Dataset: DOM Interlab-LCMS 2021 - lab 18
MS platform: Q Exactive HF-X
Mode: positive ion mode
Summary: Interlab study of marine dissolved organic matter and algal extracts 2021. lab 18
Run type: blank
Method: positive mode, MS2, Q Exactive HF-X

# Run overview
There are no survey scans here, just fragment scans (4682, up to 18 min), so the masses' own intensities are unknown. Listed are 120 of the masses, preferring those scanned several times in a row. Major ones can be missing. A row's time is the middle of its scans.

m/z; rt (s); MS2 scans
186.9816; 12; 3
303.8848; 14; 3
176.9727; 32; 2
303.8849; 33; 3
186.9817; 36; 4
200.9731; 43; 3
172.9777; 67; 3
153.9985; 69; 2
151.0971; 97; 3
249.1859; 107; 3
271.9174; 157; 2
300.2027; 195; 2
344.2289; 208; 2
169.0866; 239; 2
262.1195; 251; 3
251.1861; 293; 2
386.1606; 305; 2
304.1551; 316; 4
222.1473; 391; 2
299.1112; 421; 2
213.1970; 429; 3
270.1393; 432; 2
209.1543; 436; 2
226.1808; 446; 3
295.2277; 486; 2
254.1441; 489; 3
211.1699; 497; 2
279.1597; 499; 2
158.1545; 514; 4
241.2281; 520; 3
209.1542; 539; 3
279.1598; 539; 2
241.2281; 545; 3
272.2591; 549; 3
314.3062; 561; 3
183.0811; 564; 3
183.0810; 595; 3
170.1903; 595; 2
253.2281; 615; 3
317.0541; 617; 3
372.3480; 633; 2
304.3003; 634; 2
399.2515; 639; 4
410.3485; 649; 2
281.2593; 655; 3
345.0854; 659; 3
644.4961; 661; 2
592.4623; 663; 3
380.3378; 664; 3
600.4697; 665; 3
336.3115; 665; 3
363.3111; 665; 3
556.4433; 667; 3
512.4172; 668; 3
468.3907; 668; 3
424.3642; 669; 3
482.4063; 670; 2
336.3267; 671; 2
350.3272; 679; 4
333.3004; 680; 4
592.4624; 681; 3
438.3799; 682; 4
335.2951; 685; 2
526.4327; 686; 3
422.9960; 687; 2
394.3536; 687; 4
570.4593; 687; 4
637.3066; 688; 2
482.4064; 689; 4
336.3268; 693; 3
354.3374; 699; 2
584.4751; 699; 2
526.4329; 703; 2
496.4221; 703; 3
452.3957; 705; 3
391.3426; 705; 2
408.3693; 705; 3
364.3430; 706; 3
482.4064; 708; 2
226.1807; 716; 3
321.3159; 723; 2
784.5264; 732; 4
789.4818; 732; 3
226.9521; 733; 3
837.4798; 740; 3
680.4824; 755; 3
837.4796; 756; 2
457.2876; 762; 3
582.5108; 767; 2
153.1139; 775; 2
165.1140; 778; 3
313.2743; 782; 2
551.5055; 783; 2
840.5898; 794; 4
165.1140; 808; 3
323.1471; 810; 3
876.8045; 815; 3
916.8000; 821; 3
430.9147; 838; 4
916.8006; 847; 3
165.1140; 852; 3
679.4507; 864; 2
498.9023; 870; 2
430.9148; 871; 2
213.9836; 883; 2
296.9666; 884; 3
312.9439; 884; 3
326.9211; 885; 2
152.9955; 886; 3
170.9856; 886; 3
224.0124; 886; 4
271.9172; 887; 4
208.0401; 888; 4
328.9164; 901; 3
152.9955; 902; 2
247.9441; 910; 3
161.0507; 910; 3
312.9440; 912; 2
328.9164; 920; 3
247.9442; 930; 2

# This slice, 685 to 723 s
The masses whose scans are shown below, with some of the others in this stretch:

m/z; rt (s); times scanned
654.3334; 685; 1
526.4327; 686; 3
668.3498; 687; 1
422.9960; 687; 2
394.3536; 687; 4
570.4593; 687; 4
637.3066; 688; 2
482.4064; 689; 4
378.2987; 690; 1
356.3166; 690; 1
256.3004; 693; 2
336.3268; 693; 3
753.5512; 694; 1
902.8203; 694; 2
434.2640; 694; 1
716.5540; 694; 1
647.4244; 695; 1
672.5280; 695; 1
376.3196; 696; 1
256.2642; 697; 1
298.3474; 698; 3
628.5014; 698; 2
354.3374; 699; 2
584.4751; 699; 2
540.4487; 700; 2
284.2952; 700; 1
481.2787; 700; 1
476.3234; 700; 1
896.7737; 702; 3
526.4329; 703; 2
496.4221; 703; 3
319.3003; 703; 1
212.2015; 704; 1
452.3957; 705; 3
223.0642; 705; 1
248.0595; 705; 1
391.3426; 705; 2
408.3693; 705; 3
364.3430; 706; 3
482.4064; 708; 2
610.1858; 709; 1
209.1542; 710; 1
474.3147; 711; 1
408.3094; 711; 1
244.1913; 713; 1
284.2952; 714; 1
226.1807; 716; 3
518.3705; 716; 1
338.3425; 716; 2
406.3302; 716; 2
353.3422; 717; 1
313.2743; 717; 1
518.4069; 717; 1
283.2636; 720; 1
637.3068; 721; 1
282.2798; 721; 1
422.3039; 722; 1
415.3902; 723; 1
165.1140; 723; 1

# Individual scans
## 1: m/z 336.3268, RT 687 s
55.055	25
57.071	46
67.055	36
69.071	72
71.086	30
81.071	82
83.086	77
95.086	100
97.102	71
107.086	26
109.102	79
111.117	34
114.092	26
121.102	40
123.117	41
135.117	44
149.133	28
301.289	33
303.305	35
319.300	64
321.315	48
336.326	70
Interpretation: C22H42NO+; most likely C22H41NO as [M+H]+. No structure assigned.
Fragment ions: 55.055 C4H7+; 57.071 C4H9+; 67.055 C5H7+; 69.071 C5H9+; 71.086 C5H11+; 81.071 C6H9+; 83.086 C6H11+; 95.086 C7H11+; 97.102 C7H13+; 107.086 C8H11+; 109.102 C8H13+; 111.117 C8H15+; 114.092 C6H12NO+; 121.102 C9H13+; 123.117 C9H15+; 135.117 C10H15+; 149.133 C11H17+; 301.289 C22H37+ (H2O + NH3 lost); 319.300 C22H39O+ (NH3 lost); 336.326 C22H42NO+ (precursor)

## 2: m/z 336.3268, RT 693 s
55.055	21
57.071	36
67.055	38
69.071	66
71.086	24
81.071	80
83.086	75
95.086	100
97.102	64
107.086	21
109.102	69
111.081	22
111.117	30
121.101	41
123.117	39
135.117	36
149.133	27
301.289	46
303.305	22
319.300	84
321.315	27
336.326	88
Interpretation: Ion formula C22H42NO+; adduct and structure open.
Fragment ions: 55.055 C4H7+; 57.071 C4H9+; 67.055 C5H7+; 69.071 C5H9+; 71.086 C5H11+; 81.071 C6H9+; 83.086 C6H11+; 95.086 C7H11+; 97.102 C7H13+; 107.086 C8H11+; 109.102 C8H13+; 111.081 C7H11O+; 111.117 C8H15+; 121.101 C9H13+; 123.117 C9H15+; 135.117 C10H15+; 149.133 C11H17+; 301.289 C22H37+ (H2O + NH3 lost); 319.300 C22H39O+ (NH3 lost); 336.326 C22H42NO+ (precursor)

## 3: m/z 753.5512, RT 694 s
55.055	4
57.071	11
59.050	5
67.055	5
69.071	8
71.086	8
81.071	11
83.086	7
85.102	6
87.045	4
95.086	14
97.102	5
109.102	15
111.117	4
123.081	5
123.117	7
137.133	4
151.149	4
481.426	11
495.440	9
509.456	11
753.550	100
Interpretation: Low-mass fragments fit 151.149 C11H19+, 137.133 C10H17+, 123.117 C9H15+, 123.081 C8H11O+, 111.117 C8H15+, 109.102 C8H13+, 97.102 C7H13+, 95.086 C7H11+, 87.045 C4H7O2+, 85.102 C6H13+, 83.086 C6H11+, 81.071 C6H9+, 71.086 C5H11+, 69.071 C5H9+, 67.055 C5H7+, 59.050 C3H7O+, 57.071 C4H9+. Formula candidates: C41H78NaO10+ 0.34.

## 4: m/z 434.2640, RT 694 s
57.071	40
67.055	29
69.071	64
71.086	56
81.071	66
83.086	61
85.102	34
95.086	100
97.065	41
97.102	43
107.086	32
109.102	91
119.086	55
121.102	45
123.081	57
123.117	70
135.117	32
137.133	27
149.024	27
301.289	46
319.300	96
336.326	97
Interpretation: Low-mass fragments fit 137.133 C10H17+, 135.117 C10H15+, 123.117 C9H15+, 123.081 C8H11O+, 121.102 C9H13+, 119.086 C9H11+, 109.102 C8H13+, 107.086 C8H11+, 97.102 C7H13+, 97.065 C6H9O+, 95.086 C7H11+, 85.102 C6H13+, 83.086 C6H11+, 81.071 C6H9+, 71.086 C5H11+, 69.071 C5H9+, 67.055 C5H7+, 57.071 C4H9+.

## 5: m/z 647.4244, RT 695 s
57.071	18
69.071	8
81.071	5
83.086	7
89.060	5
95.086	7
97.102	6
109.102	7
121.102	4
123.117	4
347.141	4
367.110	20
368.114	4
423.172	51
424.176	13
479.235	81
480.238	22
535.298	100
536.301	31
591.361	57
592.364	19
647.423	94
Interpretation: Losses from the precursor: C4H8 to 591.361. Low-mass fragments fit 109.102 C8H13+, 97.102 C7H13+, 95.086 C7H11+, 89.060 C4H9O2+, 83.086 C6H11+, 69.071 C5H9+, 57.071 C4H9+. Formula candidates: C30H63O14+ 0.22.

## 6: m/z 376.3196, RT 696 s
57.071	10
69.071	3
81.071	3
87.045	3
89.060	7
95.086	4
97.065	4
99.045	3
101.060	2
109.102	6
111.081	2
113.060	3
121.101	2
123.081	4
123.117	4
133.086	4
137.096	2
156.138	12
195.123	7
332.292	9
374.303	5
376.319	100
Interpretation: Low-mass fragments fit 156.138 C9H18NO+, 137.096 C9H13O+, 133.086 C6H13O3+, 123.117 C9H15+, 123.081 C8H11O+, 121.101 C9H13+, 113.060 C6H9O2+, 111.081 C7H11O+, 109.102 C8H13+, 101.060 C5H9O2+, 99.045 C5H7O2+, 97.065 C6H9O+, 95.086 C7H11+, 89.060 C4H9O2+, 87.045 C4H7O2+, 81.071 C6H9+, 69.071 C5H9+, 57.071 C4H9+. Possible markers: 133.086 (polyethylene glycol unit), 89.060 (polyethylene glycol unit).

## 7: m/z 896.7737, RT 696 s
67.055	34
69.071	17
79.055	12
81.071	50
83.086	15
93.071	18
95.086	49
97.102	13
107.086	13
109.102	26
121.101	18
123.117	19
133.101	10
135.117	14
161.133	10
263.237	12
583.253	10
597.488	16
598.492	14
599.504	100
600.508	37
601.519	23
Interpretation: Level 3: TG 54:6 | C57H98O6 | [M+NH4]+.
Fragment ions: 67.055 C5H7+; 69.071 C5H9+; 79.055 C6H7+; 81.071 C6H9+; 83.086 C6H11+; 93.071 C7H9+; 95.086 C7H11+; 97.102 C7H13+; 107.086 C8H11+; 109.102 C8H13+; 121.101 C9H13+; 123.117 C9H15+; 133.101 C10H13+; 135.117 C10H15+; 161.133 C12H17+; 263.237 C18H31O+; 597.488 C39H65O4+; 599.504 C39H67O4+

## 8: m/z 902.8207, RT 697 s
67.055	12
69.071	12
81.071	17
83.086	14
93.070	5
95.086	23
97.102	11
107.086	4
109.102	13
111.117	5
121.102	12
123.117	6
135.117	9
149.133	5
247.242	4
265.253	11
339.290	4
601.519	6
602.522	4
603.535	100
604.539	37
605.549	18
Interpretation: Level 3: TG 54:3 | C57H104O6 | [M+NH4]+.
Fragment ions: 67.055 C5H7+; 69.071 C5H9+; 81.071 C6H9+; 83.086 C6H11+; 93.070 C7H9+; 95.086 C7H11+; 97.102 C7H13+; 107.086 C8H11+; 109.102 C8H13+; 111.117 C8H15+; 121.102 C9H13+; 123.117 C9H15+; 135.117 C10H15+; 149.133 C11H17+; 265.253 C18H33O+; 339.290 C21H39O3+; 601.519 C39H69O4+; 603.535 C39H71O4+

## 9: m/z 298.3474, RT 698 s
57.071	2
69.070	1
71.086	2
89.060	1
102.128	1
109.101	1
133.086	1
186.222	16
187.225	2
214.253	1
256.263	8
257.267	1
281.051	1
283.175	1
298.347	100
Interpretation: Ion formula C20H44N+; adduct and structure open. Class: Organonitrogen compounds.
Fragment ions: 57.071 C4H9+; 71.086 C5H11+; 102.128 C6H16N+; 186.222 C12H28N+; 298.347 C20H44N+ (precursor)

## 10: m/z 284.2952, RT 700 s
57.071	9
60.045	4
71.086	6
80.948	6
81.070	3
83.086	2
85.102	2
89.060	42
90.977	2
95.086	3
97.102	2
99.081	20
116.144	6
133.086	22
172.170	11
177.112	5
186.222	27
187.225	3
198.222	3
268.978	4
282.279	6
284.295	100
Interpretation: C18H38NO+; most likely C18H37NO as [M+H]+. No structure assigned.
Fragment ions: 57.071 C4H9+; 60.045 C2H6NO+; 71.086 C5H11+; 81.070 C6H9+; 83.086 C6H11+; 85.102 C6H13+; 95.086 C7H11+; 97.102 C7H13+; 99.081 C6H11O+; 116.144 C7H18N+; 172.170 C10H22NO+; 186.222 C12H28N+ (C6H10O lost); 198.222 C13H28N+ (C5H10O lost); 284.295 C18H38NO+ (precursor)

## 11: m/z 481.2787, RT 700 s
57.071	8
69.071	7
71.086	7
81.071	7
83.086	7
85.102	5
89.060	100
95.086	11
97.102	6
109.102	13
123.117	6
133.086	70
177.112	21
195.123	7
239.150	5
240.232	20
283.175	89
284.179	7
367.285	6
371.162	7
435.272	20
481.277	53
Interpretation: Low-mass fragments fit 133.086 C6H13O3+, 123.117 C9H15+, 109.102 C8H13+, 97.102 C7H13+, 95.086 C7H11+, 89.060 C4H9O2+, 85.102 C6H13+, 83.086 C6H11+, 81.071 C6H9+, 71.086 C5H11+, 69.071 C5H9+, 57.071 C4H9+. Possible markers: 133.086 (polyethylene glycol unit), 89.060 (polyethylene glycol unit). Formula candidates: C24H42NaO8+ 0.33.

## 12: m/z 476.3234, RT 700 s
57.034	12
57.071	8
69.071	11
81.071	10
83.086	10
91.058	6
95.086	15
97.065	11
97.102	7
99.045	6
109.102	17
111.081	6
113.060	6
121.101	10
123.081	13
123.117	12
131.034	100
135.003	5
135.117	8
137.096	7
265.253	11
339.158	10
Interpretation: Low-mass fragments fit 137.096 C9H13O+, 135.117 C10H15+, 123.117 C9H15+, 123.081 C8H11O+, 121.101 C9H13+, 113.060 C6H9O2+, 111.081 C7H11O+, 109.102 C8H13+, 99.045 C5H7O2+, 97.102 C7H13+, 97.065 C6H9O+, 95.086 C7H11+, 83.086 C6H11+, 81.071 C6H9+, 69.071 C5H9+, 57.071 C4H9+, 57.034 C3H5O+.

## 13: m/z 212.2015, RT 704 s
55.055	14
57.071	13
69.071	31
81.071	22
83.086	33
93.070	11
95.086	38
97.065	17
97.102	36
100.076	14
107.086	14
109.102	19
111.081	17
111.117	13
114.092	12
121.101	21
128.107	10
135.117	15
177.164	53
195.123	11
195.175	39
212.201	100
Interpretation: Best ion formula, uncertain: C13H26NO+.
Fragment ions: 55.055 C4H7+; 57.071 C4H9+; 69.071 C5H9+; 81.071 C6H9+; 83.086 C6H11+; 93.070 C7H9+; 95.086 C7H11+; 97.065 C6H9O+; 97.102 C7H13+; 100.076 C5H10NO+; 107.086 C8H11+; 109.102 C8H13+; 111.081 C7H11O+; 111.117 C8H15+; 114.092 C6H12NO+ (C7H14 lost); 128.107 C7H14NO+ (C6H12 lost); 135.117 C10H15+; 177.164 C13H21+ (H2O + NH3 lost); 195.175 C13H23O+ (NH3 lost); 212.201 C13H26NO+ (precursor)

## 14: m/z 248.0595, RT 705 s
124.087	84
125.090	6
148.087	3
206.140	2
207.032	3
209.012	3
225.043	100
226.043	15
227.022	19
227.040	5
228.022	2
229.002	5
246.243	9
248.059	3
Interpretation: Likely siloxane background ion.

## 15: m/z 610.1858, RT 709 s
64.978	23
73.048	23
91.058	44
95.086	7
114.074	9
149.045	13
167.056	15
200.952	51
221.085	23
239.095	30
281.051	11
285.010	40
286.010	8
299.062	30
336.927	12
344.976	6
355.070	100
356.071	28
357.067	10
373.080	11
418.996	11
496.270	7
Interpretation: Low-mass fragments fit 149.045 C5H9O5+, 95.086 C7H11+.

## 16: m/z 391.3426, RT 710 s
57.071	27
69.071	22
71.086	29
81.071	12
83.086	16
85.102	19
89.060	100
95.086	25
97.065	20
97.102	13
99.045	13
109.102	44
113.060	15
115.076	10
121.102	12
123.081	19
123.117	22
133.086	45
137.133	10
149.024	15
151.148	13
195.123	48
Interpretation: C22H47O5+; most likely C22H46O5 as [M+H]+. No structure assigned.
Fragment ions: 57.071 C4H9+; 69.071 C5H9+; 71.086 C5H11+; 81.071 C6H9+; 83.086 C6H11+; 85.102 C6H13+; 95.086 C7H11+; 97.065 C6H9O+; 97.102 C7H13+; 99.045 C5H7O2+; 109.102 C8H13+; 113.060 C6H9O2+; 115.076 C6H11O2+; 121.102 C9H13+; 123.081 C8H11O+; 123.117 C9H15+; 137.133 C10H17+; 151.148 C11H19+; 195.123 C8H19O5+
Ranked candidates for C22H46O5 [M+H]+: 0.27 2-[2-[2-(2-tetradecoxyethoxy)ethoxy]ethoxy]ethanol, CCCCCCCCCCCCCCOCCOCCOCCOCCO; 0.73 something else

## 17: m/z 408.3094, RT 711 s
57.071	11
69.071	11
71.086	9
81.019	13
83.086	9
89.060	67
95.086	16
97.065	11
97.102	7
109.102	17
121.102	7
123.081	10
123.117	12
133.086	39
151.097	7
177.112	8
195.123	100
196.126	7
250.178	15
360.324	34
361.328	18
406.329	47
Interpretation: Best ion formula, uncertain: C22H43NNaO4+.
Fragment ions: 57.071 C4H9+; 69.071 C5H9+; 71.086 C5H11+; 83.086 C6H11+; 95.086 C7H11+; 97.065 C6H9O+; 97.102 C7H13+; 109.102 C8H13+; 121.102 C9H13+; 123.081 C8H11O+; 123.117 C9H15+; 151.097 C6H15O4+; 250.178 C13H25NNaO2+

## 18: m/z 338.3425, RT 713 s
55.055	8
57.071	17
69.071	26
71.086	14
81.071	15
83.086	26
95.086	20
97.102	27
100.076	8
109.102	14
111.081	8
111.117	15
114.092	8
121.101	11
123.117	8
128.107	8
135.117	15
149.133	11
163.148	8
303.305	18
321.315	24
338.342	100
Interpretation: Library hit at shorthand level: FA 22:1 amide | C22H43NO | [M+H]+.
Fragment ions: 55.055 C4H7+; 57.071 C4H9+; 69.071 C5H9+; 71.086 C5H11+; 81.071 C6H9+; 83.086 C6H11+; 95.086 C7H11+; 97.102 C7H13+; 100.076 C5H10NO+; 109.102 C8H13+; 111.081 C7H11O+; 111.117 C8H15+; 114.092 C6H12NO+; 121.101 C9H13+; 123.117 C9H15+; 128.107 C7H14NO+; 135.117 C10H15+; 149.133 C11H17+; 163.148 C12H19+; 303.305 C22H39+ (H2O + NH3 lost); 321.315 C22H41O+ (NH3 lost); 338.342 C22H44NO+ (precursor)

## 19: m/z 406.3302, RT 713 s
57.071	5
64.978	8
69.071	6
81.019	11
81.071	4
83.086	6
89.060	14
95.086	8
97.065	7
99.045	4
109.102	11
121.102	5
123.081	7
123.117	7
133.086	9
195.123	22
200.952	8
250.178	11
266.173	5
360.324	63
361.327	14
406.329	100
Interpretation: Ion formula C23H45NNaO3+; adduct and structure open. Another ion of the same compound would help confirm this.
Fragment ions: 57.071 C4H9+; 69.071 C5H9+; 81.071 C6H9+; 83.086 C6H11+; 95.086 C7H11+; 97.065 C6H9O+; 99.045 C5H7O2+; 109.102 C8H13+; 121.102 C9H13+; 123.081 C8H11O+; 123.117 C9H15+; 250.178 C13H25NNaO2+; 266.173 C13H25NNaO3+; 360.324 C22H43NNaO+ (CH2O2 lost); 406.329 C23H45NNaO3+ (precursor)

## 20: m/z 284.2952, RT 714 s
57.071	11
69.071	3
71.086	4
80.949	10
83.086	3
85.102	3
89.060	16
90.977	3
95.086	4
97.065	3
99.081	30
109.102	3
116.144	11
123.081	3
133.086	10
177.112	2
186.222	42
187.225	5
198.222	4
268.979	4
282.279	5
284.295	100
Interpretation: C18H38NO+; most likely C18H37NO as [M+H]+. No structure assigned.
Fragment ions: 57.071 C4H9+; 69.071 C5H9+; 71.086 C5H11+; 83.086 C6H11+; 85.102 C6H13+; 95.086 C7H11+; 97.065 C6H9O+; 99.081 C6H11O+; 109.102 C8H13+; 116.144 C7H18N+; 186.222 C12H28N+ (C6H10O lost); 198.222 C13H28N+ (C5H10O lost); 284.295 C18H38NO+ (precursor)

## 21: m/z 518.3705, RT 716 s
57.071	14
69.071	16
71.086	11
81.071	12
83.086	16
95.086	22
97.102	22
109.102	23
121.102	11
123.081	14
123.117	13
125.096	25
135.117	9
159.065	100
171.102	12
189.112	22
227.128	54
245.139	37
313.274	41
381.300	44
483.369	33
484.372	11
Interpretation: Tentatively 2,3-diacetyloxypropyl 12-acetyloxyoctadecanoate, CCCCCCC(CCCCCCCCCCC(=O)OCC(COC(C)=O)OC(C)=O)OC(C)=O or a related isomer (C27H48O8, [M+NH4]+).
Fragment ions: 57.071 C4H9+; 69.071 C5H9+; 71.086 C5H11+; 81.071 C6H9+; 83.086 C6H11+; 95.086 C7H11+; 97.102 C7H13+; 109.102 C8H13+; 121.102 C9H13+; 123.081 C8H11O+; 123.117 C9H15+; 125.096 C8H13O+; 135.117 C10H15+; 159.065 C7H11O4+; 171.102 C9H15O3+; 189.112 C9H17O4+; 227.128 C12H19O4+; 245.139 C12H21O5+; 313.274 C19H37O3+; 381.300 C23H41O4+
Ranked candidates for C27H48O8 [M+NH4]+: 0.23 2,3-diacetyloxypropyl 12-acetyloxyoctadecanoate, CCCCCCC(CCCCCCCCCCC(=O)OCC(COC(C)=O)OC(C)=O)OC(C)=O; 0.08 2,3-diacetyloxypropyl 9-acetyloxyoctadecanoate, CCCCCCCCCC(CCCCCCCC(=O)OCC(COC(C)=O)OC(C)=O)OC(C)=O; 0.08 2,3-diacetyloxypropyl 10-acetyloxyoctadecanoate, CCCCCCCCC(CCCCCCCCC(=O)OCC(COC(C)=O)OC(C)=O)OC(C)=O; 0.06 1,3-diacetyloxypropan-2-yl 10-acetyloxyoctadecanoate, CCCCCCCCC(CCCCCCCCC(=O)OC(COC(C)=O)COC(C)=O)OC(C)=O; 0.05 1,3-diacetyloxypropan-2-yl 9-acetyloxyoctadecanoate, CCCCCCCCCC(CCCCCCCC(=O)OC(COC(C)=O)COC(C)=O)OC(C)=O; 0.50 something else

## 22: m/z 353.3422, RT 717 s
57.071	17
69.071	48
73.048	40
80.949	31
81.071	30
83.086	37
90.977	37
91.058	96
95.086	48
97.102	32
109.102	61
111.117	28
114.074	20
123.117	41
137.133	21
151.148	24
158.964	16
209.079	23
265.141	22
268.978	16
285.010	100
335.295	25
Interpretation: Best ion formula, uncertain: C23H45O2+. The call may need more than this one scan.
Fragment ions: 57.071 C4H9+; 69.071 C5H9+; 81.071 C6H9+; 83.086 C6H11+; 95.086 C7H11+; 97.102 C7H13+; 109.102 C8H13+; 111.117 C8H15+; 123.117 C9H15+; 137.133 C10H17+; 151.148 C11H19+

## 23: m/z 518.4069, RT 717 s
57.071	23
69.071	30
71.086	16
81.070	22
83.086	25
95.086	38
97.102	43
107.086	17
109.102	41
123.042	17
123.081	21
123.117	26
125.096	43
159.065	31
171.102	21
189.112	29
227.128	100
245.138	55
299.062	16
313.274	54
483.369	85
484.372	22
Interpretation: Best ion formula, uncertain: C28H56NO7+.
Fragment ions: 57.071 C4H9+; 69.071 C5H9+; 71.086 C5H11+; 81.070 C6H9+; 83.086 C6H11+; 95.086 C7H11+; 97.102 C7H13+; 107.086 C8H11+; 109.102 C8H13+; 123.081 C8H11O+; 123.117 C9H15+; 125.096 C8H13O+; 159.065 C7H11O4+; 171.102 C9H15O3+; 189.112 C9H17O4+; 227.128 C12H19O4+; 245.138 C12H21O5+; 313.274 C19H37O3+; 483.369 C28H51O6+ (H2O + NH3 lost)

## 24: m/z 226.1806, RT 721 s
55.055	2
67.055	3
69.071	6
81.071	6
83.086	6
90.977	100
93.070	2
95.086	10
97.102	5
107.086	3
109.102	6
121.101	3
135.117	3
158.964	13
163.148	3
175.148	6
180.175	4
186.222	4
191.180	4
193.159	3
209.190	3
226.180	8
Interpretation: Best ion formula, uncertain: C13H24NO2+. Some main peaks are unassigned, so the spectrum may be mixed.

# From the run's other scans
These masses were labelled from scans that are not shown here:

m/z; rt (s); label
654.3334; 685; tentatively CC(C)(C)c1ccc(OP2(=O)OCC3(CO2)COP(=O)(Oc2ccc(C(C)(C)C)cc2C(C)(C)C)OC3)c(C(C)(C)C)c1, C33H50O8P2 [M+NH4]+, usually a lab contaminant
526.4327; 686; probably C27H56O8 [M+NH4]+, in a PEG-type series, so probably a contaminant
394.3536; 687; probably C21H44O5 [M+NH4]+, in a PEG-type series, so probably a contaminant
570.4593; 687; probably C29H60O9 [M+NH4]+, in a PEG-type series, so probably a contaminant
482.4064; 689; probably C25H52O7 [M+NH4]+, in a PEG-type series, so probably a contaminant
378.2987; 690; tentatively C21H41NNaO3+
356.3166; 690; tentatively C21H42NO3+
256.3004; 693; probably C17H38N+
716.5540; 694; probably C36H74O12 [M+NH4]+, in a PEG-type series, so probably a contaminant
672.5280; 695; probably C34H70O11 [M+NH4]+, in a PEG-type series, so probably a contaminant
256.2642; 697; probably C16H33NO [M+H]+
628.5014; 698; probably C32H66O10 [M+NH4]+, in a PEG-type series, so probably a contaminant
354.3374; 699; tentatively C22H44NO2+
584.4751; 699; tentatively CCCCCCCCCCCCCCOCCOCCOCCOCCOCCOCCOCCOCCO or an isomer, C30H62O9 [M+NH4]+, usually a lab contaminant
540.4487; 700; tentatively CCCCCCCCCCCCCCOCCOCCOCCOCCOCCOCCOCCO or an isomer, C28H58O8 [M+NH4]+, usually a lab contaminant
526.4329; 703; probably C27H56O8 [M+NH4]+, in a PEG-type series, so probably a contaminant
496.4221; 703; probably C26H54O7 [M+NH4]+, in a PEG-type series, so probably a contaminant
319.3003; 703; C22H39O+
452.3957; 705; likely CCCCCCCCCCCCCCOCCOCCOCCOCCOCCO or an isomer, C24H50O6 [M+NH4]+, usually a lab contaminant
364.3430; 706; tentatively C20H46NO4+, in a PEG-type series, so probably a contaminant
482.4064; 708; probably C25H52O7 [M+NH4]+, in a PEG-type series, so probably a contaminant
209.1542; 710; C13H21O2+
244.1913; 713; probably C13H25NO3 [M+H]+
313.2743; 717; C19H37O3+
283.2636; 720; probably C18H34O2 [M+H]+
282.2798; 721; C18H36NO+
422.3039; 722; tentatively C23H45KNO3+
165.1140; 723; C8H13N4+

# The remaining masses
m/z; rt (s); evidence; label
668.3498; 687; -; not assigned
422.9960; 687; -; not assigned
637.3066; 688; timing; probably [M+H]+ of the molecule that gives 654.3334 (C33H50O8P2), usually a lab contaminant
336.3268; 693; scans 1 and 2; probably C22H41NO [M+H]+
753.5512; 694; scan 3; not assigned
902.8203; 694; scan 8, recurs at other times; TG 54:3, C57H104O6 [M+NH4]+ (perhaps background, or a peak's tail)
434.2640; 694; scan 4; not assigned
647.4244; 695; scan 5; not assigned
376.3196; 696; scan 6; not assigned
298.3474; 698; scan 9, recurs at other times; C20H44N+ (perhaps background, or a peak's tail)
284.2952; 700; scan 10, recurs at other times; probably C18H37NO [M+H]+ (perhaps background, or a peak's tail)
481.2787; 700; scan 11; not assigned
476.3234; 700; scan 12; not assigned
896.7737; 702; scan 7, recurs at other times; TG 54:6, C57H98O6 [M+NH4]+ (perhaps background, or a peak's tail)
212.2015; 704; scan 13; tentatively C13H26NO+
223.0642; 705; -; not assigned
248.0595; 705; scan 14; probably a siloxane background ion
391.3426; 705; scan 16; probably C22H46O5 [M+H]+
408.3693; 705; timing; probably [M+NH4]+ of the molecule that gives 391.3426 (C22H46O5)
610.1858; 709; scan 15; not assigned
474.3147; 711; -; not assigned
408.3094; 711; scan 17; tentatively C22H43NNaO4+
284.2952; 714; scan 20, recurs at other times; probably C18H37NO [M+H]+ (perhaps background, or a peak's tail)
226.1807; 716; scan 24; tentatively C13H24NO2+ (the spectrum may be mixed)
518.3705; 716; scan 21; tentatively 2,3-diacetyloxypropyl 12-acetyloxyoctadecanoate or an isomer, C27H48O8 [M+NH4]+
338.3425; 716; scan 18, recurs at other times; putatively FA 22:1 amide, C22H43NO [M+H]+, usually a lab contaminant (perhaps background, or a peak's tail)
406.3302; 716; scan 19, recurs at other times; probably C23H45NNaO3+ (perhaps background, or a peak's tail)
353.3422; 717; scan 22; tentatively C23H45O2+
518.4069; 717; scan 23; tentatively C28H56NO7+
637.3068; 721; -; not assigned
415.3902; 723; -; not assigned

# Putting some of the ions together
- At 685 s, 2 masses probably come from one molecule, tentatively CC(C)(C)c1ccc(OP2(=O)OCC3(CO2)COP(=O)(Oc2ccc(C(C)(C)C)cc2C(C)(C)C)OC3)c(C(C)(C)C)c1 (C33H50O8P2), usually a lab contaminant: 654.3334 [M+NH4]+ and 637.3066 [M+H]+.
- At 705 s, 2 masses probably come from one molecule, C22H46O5: 391.3426 [M+H]+ and 408.3693 [M+NH4]+.